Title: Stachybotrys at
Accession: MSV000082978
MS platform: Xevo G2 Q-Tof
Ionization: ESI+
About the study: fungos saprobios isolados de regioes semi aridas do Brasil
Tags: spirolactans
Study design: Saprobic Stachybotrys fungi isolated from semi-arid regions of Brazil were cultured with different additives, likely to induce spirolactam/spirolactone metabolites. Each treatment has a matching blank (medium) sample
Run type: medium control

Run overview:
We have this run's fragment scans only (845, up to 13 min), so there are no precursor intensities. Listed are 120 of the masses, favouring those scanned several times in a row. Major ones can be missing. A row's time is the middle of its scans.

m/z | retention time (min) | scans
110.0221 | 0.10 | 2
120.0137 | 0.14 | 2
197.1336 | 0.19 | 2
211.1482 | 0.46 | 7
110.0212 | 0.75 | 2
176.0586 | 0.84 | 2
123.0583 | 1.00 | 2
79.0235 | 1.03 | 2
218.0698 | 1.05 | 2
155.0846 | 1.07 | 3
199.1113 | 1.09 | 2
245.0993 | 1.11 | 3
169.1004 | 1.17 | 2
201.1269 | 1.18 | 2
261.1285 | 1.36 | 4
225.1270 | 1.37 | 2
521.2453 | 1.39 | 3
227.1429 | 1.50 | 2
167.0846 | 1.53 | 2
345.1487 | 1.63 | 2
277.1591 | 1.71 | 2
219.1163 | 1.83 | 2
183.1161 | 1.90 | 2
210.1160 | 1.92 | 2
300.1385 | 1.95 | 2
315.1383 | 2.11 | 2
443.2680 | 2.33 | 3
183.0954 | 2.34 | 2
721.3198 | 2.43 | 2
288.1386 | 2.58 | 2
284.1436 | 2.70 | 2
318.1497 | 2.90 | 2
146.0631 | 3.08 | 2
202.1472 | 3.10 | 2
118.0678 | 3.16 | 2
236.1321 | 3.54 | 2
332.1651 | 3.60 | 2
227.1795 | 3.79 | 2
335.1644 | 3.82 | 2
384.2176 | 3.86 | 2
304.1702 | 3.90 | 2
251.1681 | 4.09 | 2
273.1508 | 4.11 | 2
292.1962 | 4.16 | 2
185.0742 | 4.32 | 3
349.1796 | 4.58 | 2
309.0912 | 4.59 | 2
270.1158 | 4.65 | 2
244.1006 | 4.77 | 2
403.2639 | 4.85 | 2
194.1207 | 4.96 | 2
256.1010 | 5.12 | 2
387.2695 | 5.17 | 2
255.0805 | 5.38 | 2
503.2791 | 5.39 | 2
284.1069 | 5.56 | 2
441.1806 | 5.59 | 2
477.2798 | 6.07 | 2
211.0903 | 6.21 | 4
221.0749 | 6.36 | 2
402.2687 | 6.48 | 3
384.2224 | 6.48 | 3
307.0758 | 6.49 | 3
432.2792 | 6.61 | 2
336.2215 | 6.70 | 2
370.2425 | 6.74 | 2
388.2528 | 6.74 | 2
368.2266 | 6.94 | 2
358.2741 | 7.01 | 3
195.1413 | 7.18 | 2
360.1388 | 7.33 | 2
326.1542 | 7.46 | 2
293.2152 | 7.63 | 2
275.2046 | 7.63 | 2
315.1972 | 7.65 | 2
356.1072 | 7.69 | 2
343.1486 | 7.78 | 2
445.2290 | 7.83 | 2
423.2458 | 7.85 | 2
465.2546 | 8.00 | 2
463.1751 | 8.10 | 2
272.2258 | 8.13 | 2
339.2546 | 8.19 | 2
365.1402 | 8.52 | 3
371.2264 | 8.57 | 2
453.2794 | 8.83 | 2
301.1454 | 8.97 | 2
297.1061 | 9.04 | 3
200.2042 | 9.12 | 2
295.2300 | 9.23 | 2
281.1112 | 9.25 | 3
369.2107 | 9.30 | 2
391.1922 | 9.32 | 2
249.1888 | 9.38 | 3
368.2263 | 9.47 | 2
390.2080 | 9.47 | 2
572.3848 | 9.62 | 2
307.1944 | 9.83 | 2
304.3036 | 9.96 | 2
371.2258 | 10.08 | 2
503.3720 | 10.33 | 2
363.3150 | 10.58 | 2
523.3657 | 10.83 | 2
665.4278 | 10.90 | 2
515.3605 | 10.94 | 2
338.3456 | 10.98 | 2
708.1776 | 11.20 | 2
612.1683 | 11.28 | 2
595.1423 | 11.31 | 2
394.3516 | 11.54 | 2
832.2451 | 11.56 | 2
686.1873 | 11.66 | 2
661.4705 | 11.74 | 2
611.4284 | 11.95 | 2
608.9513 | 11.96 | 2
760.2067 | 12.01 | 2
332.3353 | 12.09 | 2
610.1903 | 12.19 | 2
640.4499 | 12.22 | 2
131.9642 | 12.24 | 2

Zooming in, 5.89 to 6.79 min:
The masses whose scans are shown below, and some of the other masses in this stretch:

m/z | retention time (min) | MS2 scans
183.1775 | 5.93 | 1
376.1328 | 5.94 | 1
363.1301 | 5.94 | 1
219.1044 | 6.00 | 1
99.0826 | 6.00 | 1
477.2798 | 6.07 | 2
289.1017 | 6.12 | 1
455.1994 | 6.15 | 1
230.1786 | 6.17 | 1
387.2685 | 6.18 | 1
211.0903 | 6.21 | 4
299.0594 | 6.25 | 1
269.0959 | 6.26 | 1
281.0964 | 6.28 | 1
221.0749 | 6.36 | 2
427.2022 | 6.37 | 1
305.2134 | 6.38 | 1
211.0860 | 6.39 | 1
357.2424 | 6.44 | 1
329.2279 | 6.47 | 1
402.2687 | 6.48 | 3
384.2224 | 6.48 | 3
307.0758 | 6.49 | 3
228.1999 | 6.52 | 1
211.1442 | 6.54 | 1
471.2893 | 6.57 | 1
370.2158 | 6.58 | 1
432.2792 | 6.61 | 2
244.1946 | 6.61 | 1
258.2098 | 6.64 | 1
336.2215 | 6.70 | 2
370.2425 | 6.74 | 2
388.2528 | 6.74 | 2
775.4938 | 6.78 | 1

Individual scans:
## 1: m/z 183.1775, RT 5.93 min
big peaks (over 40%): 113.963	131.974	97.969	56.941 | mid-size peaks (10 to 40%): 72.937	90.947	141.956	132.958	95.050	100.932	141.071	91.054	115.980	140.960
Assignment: Tentative composition C12H23O+. This spectrum alone may not be enough to confirm it. Some main peaks are unassigned, so the spectrum may be mixed.

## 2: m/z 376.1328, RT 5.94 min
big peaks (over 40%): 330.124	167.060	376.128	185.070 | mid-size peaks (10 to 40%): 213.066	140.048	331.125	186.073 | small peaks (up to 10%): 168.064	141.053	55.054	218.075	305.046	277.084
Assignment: Likely formula C21H17N3O4 ([M+H]+, ion C21H18N3O4+).
Fragment ions:
  55.054 C4H7+
  140.048 C10H6N+
  167.060 C11H7N2+
  185.070 C11H9N2O+
  213.066 C12H9N2O2+
  330.124 C20H16N3O2+
  376.128 precursor

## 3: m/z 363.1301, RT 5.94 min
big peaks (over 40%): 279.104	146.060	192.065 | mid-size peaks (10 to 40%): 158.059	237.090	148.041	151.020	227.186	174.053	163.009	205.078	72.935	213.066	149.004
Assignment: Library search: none. Formula: undetermined.

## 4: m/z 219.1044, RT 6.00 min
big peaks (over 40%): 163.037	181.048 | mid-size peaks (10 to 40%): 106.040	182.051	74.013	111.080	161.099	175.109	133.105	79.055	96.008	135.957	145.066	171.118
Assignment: Tentative composition C13H15O3+. Some main peaks are unassigned, so the spectrum may be mixed.

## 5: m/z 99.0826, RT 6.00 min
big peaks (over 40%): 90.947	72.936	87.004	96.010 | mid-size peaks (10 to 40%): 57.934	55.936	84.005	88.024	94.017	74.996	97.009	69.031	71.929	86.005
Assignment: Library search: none. Formula: undetermined.

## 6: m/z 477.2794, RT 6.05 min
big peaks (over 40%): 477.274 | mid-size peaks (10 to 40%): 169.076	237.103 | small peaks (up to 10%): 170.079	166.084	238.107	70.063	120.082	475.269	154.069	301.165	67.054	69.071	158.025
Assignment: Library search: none. Formula: undetermined. Low-mass fragments fit 69.071 C5H9+, 67.054 C5H7+.

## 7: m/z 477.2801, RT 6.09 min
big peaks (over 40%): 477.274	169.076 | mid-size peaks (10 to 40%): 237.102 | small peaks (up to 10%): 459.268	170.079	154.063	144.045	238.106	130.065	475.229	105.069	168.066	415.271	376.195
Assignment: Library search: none. Formula: undetermined. Low-mass fragments fit 168.066 C8H10NO3+, 130.065 C9H8N+.

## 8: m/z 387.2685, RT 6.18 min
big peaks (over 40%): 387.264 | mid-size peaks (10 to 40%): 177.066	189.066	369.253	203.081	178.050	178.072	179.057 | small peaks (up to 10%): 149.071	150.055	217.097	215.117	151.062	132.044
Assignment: Likely formula C23H34N2O3 ([M+H]+, ion C23H35N2O3+).
Fragment ions:
  132.044 C8H6NO+
  149.071 C8H9N2O+
  150.055 C8H8NO2+
  151.062 C8H9NO2+•
  177.066 C9H9N2O2+
  178.050 C9H8NO3+
  178.072 C9H10N2O2+•
  179.057 C9H9NO3+•
  189.066 C10H9N2O2+
  203.081 C11H11N2O2+
  215.117 C13H15N2O+
  217.097 C12H13N2O2+
  369.253 C23H33N2O2+
  387.264 precursor

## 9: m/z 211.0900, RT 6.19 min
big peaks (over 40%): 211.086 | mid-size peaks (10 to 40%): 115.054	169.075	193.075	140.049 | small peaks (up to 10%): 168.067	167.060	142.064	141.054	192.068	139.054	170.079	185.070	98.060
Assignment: [M+H]+ of C13H10N2O; a weak lead is 1-acetyl beta carboline, CC(=O)c1nccc2c1[nH]c1ccccc12 or something close to it.
Ranked candidates for C13H10N2O [M+H]+:
  1-acetyl beta carboline, CC(=O)c1nccc2c1[nH]c1ccccc12: 0.48
  1-(1H-perimidin-2-yl)ethanone, CC(=O)C1=Nc2cccc3cccc(c23)N1: 0.06
  1-(9H-pyrido[3,4-b]indol-4-yl)ethanone, CC(=O)c1cncc2[nH]c3ccccc3c12: 0.03
  not listed: 0.43
Fragment ions:
  115.054 C9H7+
  139.054 C11H7+
  140.049 C10H6N+
  142.064 C10H8N+
  167.060 C11H7N2+
  168.067 C11H8N2+•
  169.075 C11H9N2+
  185.070 C11H9N2O+
  192.068 C13H8N2+•
  193.075 C13H9N2+
  211.086 precursor

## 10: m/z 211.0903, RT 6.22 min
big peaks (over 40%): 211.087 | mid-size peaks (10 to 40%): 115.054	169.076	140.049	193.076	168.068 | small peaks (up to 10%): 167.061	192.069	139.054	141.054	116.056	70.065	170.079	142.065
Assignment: [M+H]+ of C13H10N2O; a weak lead is 1-acetyl beta carboline, CC(=O)c1nccc2c1[nH]c1ccccc12 or something close to it.
Ranked candidates for C13H10N2O [M+H]+:
  1-acetyl beta carboline, CC(=O)c1nccc2c1[nH]c1ccccc12: 0.48
  1-(1H-perimidin-2-yl)ethanone, CC(=O)C1=Nc2cccc3cccc(c23)N1: 0.06
  1-(9H-pyrido[3,4-b]indol-4-yl)ethanone, CC(=O)c1cncc2[nH]c3ccccc3c12: 0.03
  not listed: 0.43
Fragment ions:
  115.054 C9H7+
  139.054 C11H7+
  140.049 C10H6N+
  142.065 C10H8N+
  167.061 C11H7N2+
  168.068 C11H8N2+•
  169.076 C11H9N2+
  192.069 C13H8N2+•
  193.076 C13H9N2+
  211.087 precursor

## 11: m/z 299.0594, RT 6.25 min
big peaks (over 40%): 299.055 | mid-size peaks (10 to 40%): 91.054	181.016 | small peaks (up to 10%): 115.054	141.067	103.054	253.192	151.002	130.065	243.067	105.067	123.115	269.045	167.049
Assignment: Likely formula C12H9F3N4S ([M+H]+, ion C12H10F3N4S+).

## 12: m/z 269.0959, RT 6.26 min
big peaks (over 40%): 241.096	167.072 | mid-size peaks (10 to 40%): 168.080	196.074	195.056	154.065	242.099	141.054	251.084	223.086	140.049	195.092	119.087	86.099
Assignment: Tentative composition C15H13N2O3+.
Fragment ions:
  140.049 C10H6N+
  141.054 C7H9O3+
  154.065 C11H8N+
  167.072 C12H9N+•
  168.080 C12H10N+
  195.056 C12H7N2O+
  195.092 C13H11N2+
  196.074 C13H10NO+
  223.086 C14H11N2O+
  241.096 C14H13N2O2+

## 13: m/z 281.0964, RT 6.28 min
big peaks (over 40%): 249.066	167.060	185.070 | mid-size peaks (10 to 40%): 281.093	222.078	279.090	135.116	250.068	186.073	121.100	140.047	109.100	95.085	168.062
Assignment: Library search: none. Formula: undetermined. Precursor loses CH4O to 249.066. Low-mass fragments fit 135.116 C10H15+, 95.085 C7H11+.

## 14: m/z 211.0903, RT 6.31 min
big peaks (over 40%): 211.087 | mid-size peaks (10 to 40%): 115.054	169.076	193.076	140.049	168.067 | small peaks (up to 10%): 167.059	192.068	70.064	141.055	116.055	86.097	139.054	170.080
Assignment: [M+H]+ of C13H10N2O; a weak lead is 1-acetyl beta carboline, CC(=O)c1nccc2c1[nH]c1ccccc12 or something close to it.
Ranked candidates for C13H10N2O [M+H]+:
  1-acetyl beta carboline, CC(=O)c1nccc2c1[nH]c1ccccc12: 0.47
  1-(1H-perimidin-2-yl)ethanone, CC(=O)C1=Nc2cccc3cccc(c23)N1: 0.06
  1-(9H-pyrido[3,4-b]indol-4-yl)ethanone, CC(=O)c1cncc2[nH]c3ccccc3c12: 0.03
  not listed: 0.44
Fragment ions:
  115.054 C9H7+
  139.054 C11H7+
  140.049 C10H6N+
  167.059 C11H7N2+
  168.067 C11H8N2+•
  169.076 C11H9N2+
  192.068 C13H8N2+•
  193.076 C13H9N2+
  211.087 precursor

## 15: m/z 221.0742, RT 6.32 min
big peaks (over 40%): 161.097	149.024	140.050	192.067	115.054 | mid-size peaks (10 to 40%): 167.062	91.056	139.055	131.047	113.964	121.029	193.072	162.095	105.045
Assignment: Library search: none. Formula: undetermined. Low-mass fragments fit 115.054 C9H7+.

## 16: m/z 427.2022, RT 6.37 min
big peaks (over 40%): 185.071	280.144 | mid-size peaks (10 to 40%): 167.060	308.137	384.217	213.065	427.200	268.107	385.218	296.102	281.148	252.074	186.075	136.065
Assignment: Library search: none. Formula: undetermined.

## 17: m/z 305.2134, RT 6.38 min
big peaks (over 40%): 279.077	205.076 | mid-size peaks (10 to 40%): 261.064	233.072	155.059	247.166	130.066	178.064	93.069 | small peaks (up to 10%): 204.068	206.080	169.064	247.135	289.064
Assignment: Tentative composition C19H29O3+. A better scan would help confirm this. Some main peaks are unassigned, so the spectrum may be mixed.

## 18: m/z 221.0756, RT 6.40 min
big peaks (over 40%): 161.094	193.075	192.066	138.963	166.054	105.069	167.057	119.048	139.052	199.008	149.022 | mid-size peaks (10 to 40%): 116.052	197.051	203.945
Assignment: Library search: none. Formula: undetermined.

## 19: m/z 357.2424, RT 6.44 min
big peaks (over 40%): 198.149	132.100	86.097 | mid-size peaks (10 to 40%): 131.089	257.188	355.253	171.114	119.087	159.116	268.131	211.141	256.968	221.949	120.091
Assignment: Tentative composition C18H33N2O5+. This spectrum alone may not be enough to confirm it.

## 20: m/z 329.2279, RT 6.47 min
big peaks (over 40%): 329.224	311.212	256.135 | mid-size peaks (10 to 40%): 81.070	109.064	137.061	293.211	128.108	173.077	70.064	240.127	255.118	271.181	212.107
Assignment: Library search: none. Formula: undetermined. Low-mass fragments fit 81.070 C6H9+, 70.064 C4H8N+.

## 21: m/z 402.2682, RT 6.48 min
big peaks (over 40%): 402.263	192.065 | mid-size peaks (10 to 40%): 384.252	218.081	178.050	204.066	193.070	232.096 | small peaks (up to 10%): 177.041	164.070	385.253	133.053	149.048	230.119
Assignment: Likely formula C24H35NO4 ([M+H]+, ion C24H36NO4+).
Fragment ions:
  133.053 C8H7NO+•
  164.070 C9H10NO2+
  177.041 C9H7NO3+•
  178.050 C9H8NO3+
  192.065 C10H10NO3+
  204.066 C11H10NO3+
  218.081 C12H12NO3+
  232.096 C13H14NO3+
  384.252 C24H34NO3+
  402.263 precursor

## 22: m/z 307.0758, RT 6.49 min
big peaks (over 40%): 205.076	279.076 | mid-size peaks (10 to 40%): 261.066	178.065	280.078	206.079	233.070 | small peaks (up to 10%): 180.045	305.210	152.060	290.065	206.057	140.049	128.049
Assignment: Likely formula C17H10N2O4 ([M+H]+, ion C17H11N2O4+).
Ranked candidates for C17H10N2O4 [M+H]+:
  O=C(O)c1cc2c([nH]c3ccccc32)c(C(=O)c2ccco2)n1 (in silico): 0.09
  2,3-bis(furan-2-yl)quinoxaline-6-carboxylic acid, O=C(O)c1ccc2nc(-c3ccco3)c(-c3ccco3)nc2c1: 0.04
  not listed: 0.87
Fragment ions:
  128.049 C9H6N+
  140.049 C10H6N+
  178.065 C13H8N+
  205.076 C14H9N2+
  233.070 C15H9N2O+
  261.066 C16H9N2O2+
  279.076 C16H11N2O3+

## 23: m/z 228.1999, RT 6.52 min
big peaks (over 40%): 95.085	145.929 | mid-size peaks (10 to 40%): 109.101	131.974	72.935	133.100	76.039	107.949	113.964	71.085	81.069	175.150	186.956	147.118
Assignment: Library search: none. Formula: undetermined.

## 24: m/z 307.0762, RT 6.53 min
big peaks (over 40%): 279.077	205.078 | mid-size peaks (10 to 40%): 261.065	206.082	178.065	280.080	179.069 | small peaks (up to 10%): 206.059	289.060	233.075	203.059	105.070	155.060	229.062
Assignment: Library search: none. Formula: undetermined. Precursor loses CO to 279.077. Low-mass fragments fit 105.070 C8H9+.

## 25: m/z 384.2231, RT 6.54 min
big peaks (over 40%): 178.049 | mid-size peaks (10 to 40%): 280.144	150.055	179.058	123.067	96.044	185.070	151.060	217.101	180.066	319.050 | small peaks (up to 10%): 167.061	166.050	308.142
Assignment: Tentative composition C23H30NO4+. A better scan would help confirm this.
Fragment ions:
  96.044 C5H6NO+
  123.067 C7H9NO+•
  150.055 C8H8NO2+
  166.050 C8H8NO3+
  178.049 C9H8NO3+
  179.058 C9H9NO3+•
  180.066 C9H10NO3+
  280.144 C19H20O2+•

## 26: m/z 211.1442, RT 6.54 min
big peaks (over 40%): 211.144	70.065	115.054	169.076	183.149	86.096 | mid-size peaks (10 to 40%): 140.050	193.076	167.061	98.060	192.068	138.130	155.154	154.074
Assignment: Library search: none. Formula: undetermined. Low-mass fragments fit 155.154 C9H19N2+, 86.096 C5H12N+, 70.065 C4H8N+.

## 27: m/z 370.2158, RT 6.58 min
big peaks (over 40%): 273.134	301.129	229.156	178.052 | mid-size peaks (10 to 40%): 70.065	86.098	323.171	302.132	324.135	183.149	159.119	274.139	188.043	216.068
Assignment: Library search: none. Formula: undetermined. Low-mass fragments fit 70.065 C4H8N+.

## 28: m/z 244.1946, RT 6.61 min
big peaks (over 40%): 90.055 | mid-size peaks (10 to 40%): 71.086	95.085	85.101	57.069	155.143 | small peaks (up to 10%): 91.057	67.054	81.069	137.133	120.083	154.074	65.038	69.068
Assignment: Likely formula C13H25NO3 ([M+H]+, ion C13H26NO3+). Class: Carboxylic acids and derivatives.
Ranked candidates for C13H25NO3 [M+H]+:
  Ala-C10:0, CCCCCCCCCC(=O)NC(C)C(=O)O: 0.24
  not listed: 0.76
Fragment ions:
  57.069 C4H9+
  65.038 C5H5+
  67.054 C5H7+
  71.086 C5H11+
  81.069 C6H9+
  85.101 C6H13+
  90.055 C3H8NO2+
  95.085 C7H11+
  155.143 C10H19O+

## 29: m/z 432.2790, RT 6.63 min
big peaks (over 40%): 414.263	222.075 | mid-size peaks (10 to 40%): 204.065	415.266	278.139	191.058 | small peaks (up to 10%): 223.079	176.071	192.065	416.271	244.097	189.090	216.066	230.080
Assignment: Likely formula C25H37NO5 ([M+H]+, ion C25H38NO5+).
Fragment ions:
  176.071 C10H10NO2+
  189.090 C12H13O2+
  191.058 C10H9NO3+•
  192.065 C10H10NO3+
  204.065 C11H10NO3+
  216.066 C12H10NO3+
  222.075 C11H12NO4+
  230.080 C13H12NO3+
  244.097 C14H14NO3+
  278.139 C15H20NO4+
  414.263 C25H36NO4+

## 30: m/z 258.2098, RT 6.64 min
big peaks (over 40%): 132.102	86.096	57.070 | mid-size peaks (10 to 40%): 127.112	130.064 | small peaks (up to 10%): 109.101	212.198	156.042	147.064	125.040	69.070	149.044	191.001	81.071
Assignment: [M+H]+ of C14H27NO3; a weak lead is Leu-C8:0, CCCCCCCC(=O)NC(CC(C)C)C(=O)O or something close to it. Class: Carboxylic acids and derivatives.
Fragment ions:
  57.070 C4H9+
  69.070 C5H9+
  81.071 C6H9+
  86.096 C5H12N+
  109.101 C8H13+
  127.112 C8H15O+
  132.102 C6H14NO2+

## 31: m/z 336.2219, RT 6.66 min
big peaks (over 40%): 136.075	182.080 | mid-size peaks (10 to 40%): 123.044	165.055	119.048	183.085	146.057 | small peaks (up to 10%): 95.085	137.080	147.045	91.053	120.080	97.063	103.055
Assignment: Likely C10:0 N-Acyl Tyrosine, CCCCCCCCCC(=O)NC(Cc1ccc(O)cc1)C(=O)O (C19H29NO4, [M+H]+). Class: Carboxylic acids and derivatives.
Ranked candidates for C19H29NO4 [M+H]+:
  C10:0 N-Acyl Tyrosine, CCCCCCCCCC(=O)NC(Cc1ccc(O)cc1)C(=O)O: 0.74
  not listed: 0.26
Fragment ions:
  91.053 C7H7+ benzyl/tropylium
  95.085 C7H11+
  103.055 C8H7+
  119.048 C8H7O+
  120.080 C8H10N+ phenylalanine immonium
  123.044 C7H7O2+
  136.075 C8H10NO+ tyrosine immonium
  147.045 C9H7O2+
  165.055 C9H9O3+
  182.080 C9H12NO3+

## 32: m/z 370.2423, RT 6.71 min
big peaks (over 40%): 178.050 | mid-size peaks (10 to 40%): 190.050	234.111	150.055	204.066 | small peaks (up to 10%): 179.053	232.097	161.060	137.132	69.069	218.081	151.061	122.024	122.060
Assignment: [M+H]+ of C23H31NO3; a weak lead is Chartarutine B, CC(C)=CCCC(C)=CCCC(C)=CCc1c(O)cc2c(c1O)CNC2=O or something close to it. Class: Prenol lipids.
Ranked candidates for C23H31NO3 [M+H]+:
  Chartarutine B, CC(C)=CCCC(C)=CCCC(C)=CCc1c(O)cc2c(c1O)CNC2=O: 0.23
  not listed: 0.77
Fragment ions:
  69.069 C5H9+
  122.024 C6H4NO2+
  122.060 C7H8NO+
  137.132 C10H17+
  150.055 C8H8NO2+
  161.060 C10H9O2+
  178.050 C9H8NO3+
  190.050 C10H8NO3+
  204.066 C11H10NO3+
  218.081 C12H12NO3+
  232.097 C13H14NO3+
  234.111 C13H16NO3+

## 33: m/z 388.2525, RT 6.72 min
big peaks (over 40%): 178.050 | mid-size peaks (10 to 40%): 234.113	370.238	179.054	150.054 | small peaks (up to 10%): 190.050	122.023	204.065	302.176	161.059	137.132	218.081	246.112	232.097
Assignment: Composition C23H34NO4+; not identified further. Class: Prenol lipids.
Fragment ions:
  122.023 C6H4NO2+
  137.132 C10H17+
  150.054 C8H8NO2+
  161.059 C10H9O2+
  178.050 C9H8NO3+
  190.050 C10H8NO3+
  204.065 C11H10NO3+
  218.081 C12H12NO3+
  232.097 C13H14NO3+
  234.113 C13H16NO3+
  246.112 C14H16NO3+
  302.176 C18H24NO3+
  370.238 C23H32NO3+

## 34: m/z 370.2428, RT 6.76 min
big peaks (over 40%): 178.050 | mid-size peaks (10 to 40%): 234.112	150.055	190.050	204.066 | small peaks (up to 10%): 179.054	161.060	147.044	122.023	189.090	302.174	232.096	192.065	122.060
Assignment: [M+H]+ of C23H31NO3; a weak lead is Chartarutine B, CC(C)=CCCC(C)=CCCC(C)=CCc1c(O)cc2c(c1O)CNC2=O or something close to it. Class: Prenol lipids.
Ranked candidates for C23H31NO3 [M+H]+:
  Chartarutine B, CC(C)=CCCC(C)=CCCC(C)=CCc1c(O)cc2c(c1O)CNC2=O: 0.23
  not listed: 0.77
Fragment ions:
  122.023 C6H4NO2+
  122.060 C7H8NO+
  147.044 C9H7O2+
  150.055 C8H8NO2+
  161.060 C10H9O2+
  178.050 C9H8NO3+
  189.090 C12H13O2+
  190.050 C10H8NO3+
  192.065 C10H10NO3+
  204.066 C11H10NO3+
  232.096 C13H14NO3+
  234.112 C13H16NO3+
  302.174 C18H24NO3+

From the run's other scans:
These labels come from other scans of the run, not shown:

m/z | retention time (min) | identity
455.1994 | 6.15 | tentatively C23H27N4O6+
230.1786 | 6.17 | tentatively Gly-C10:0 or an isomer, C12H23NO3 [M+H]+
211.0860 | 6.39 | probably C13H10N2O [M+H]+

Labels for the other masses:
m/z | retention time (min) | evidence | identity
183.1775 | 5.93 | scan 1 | tentatively C12H23O+ (the spectrum may be mixed)
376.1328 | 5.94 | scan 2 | probably C21H17N3O4 [M+H]+
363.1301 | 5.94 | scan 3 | unknown
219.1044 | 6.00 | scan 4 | tentatively C13H15O3+ (the spectrum may be mixed)
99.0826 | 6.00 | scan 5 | unknown
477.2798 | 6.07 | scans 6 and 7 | unknown
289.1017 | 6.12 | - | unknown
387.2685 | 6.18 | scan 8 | probably C23H34N2O3 [M+H]+
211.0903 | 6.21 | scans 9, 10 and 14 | tentatively 1-acetyl beta carboline or an isomer, C13H10N2O [M+H]+
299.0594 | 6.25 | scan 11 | probably C12H9F3N4S [M+H]+
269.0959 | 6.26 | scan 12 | tentatively C15H13N2O3+
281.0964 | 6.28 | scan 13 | unknown
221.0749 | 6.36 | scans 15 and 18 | unknown
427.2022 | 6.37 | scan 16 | unknown
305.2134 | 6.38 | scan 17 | tentatively C19H29O3+ (the spectrum may be mixed)
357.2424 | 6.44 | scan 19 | tentatively C18H33N2O5+
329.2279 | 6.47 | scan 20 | unknown
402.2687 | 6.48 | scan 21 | probably C24H35NO4 [M+H]+
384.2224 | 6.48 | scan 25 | tentatively C23H30NO4+
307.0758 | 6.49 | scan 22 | probably C17H10N2O4 [M+H]+
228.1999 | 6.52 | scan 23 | unknown
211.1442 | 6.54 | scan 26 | unknown
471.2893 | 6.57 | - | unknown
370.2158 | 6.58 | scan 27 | unknown
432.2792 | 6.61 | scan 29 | probably C25H37NO5 [M+H]+
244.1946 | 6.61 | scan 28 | probably C13H25NO3 [M+H]+
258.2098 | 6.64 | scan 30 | tentatively Leu-C8:0 or an isomer, C14H27NO3 [M+H]+
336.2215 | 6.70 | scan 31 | likely C10:0 N-Acyl Tyrosine, C19H29NO4 [M+H]+
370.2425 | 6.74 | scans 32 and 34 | tentatively Chartarutine B or an isomer, C23H31NO3 [M+H]+
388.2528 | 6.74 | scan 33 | C23H34NO4+
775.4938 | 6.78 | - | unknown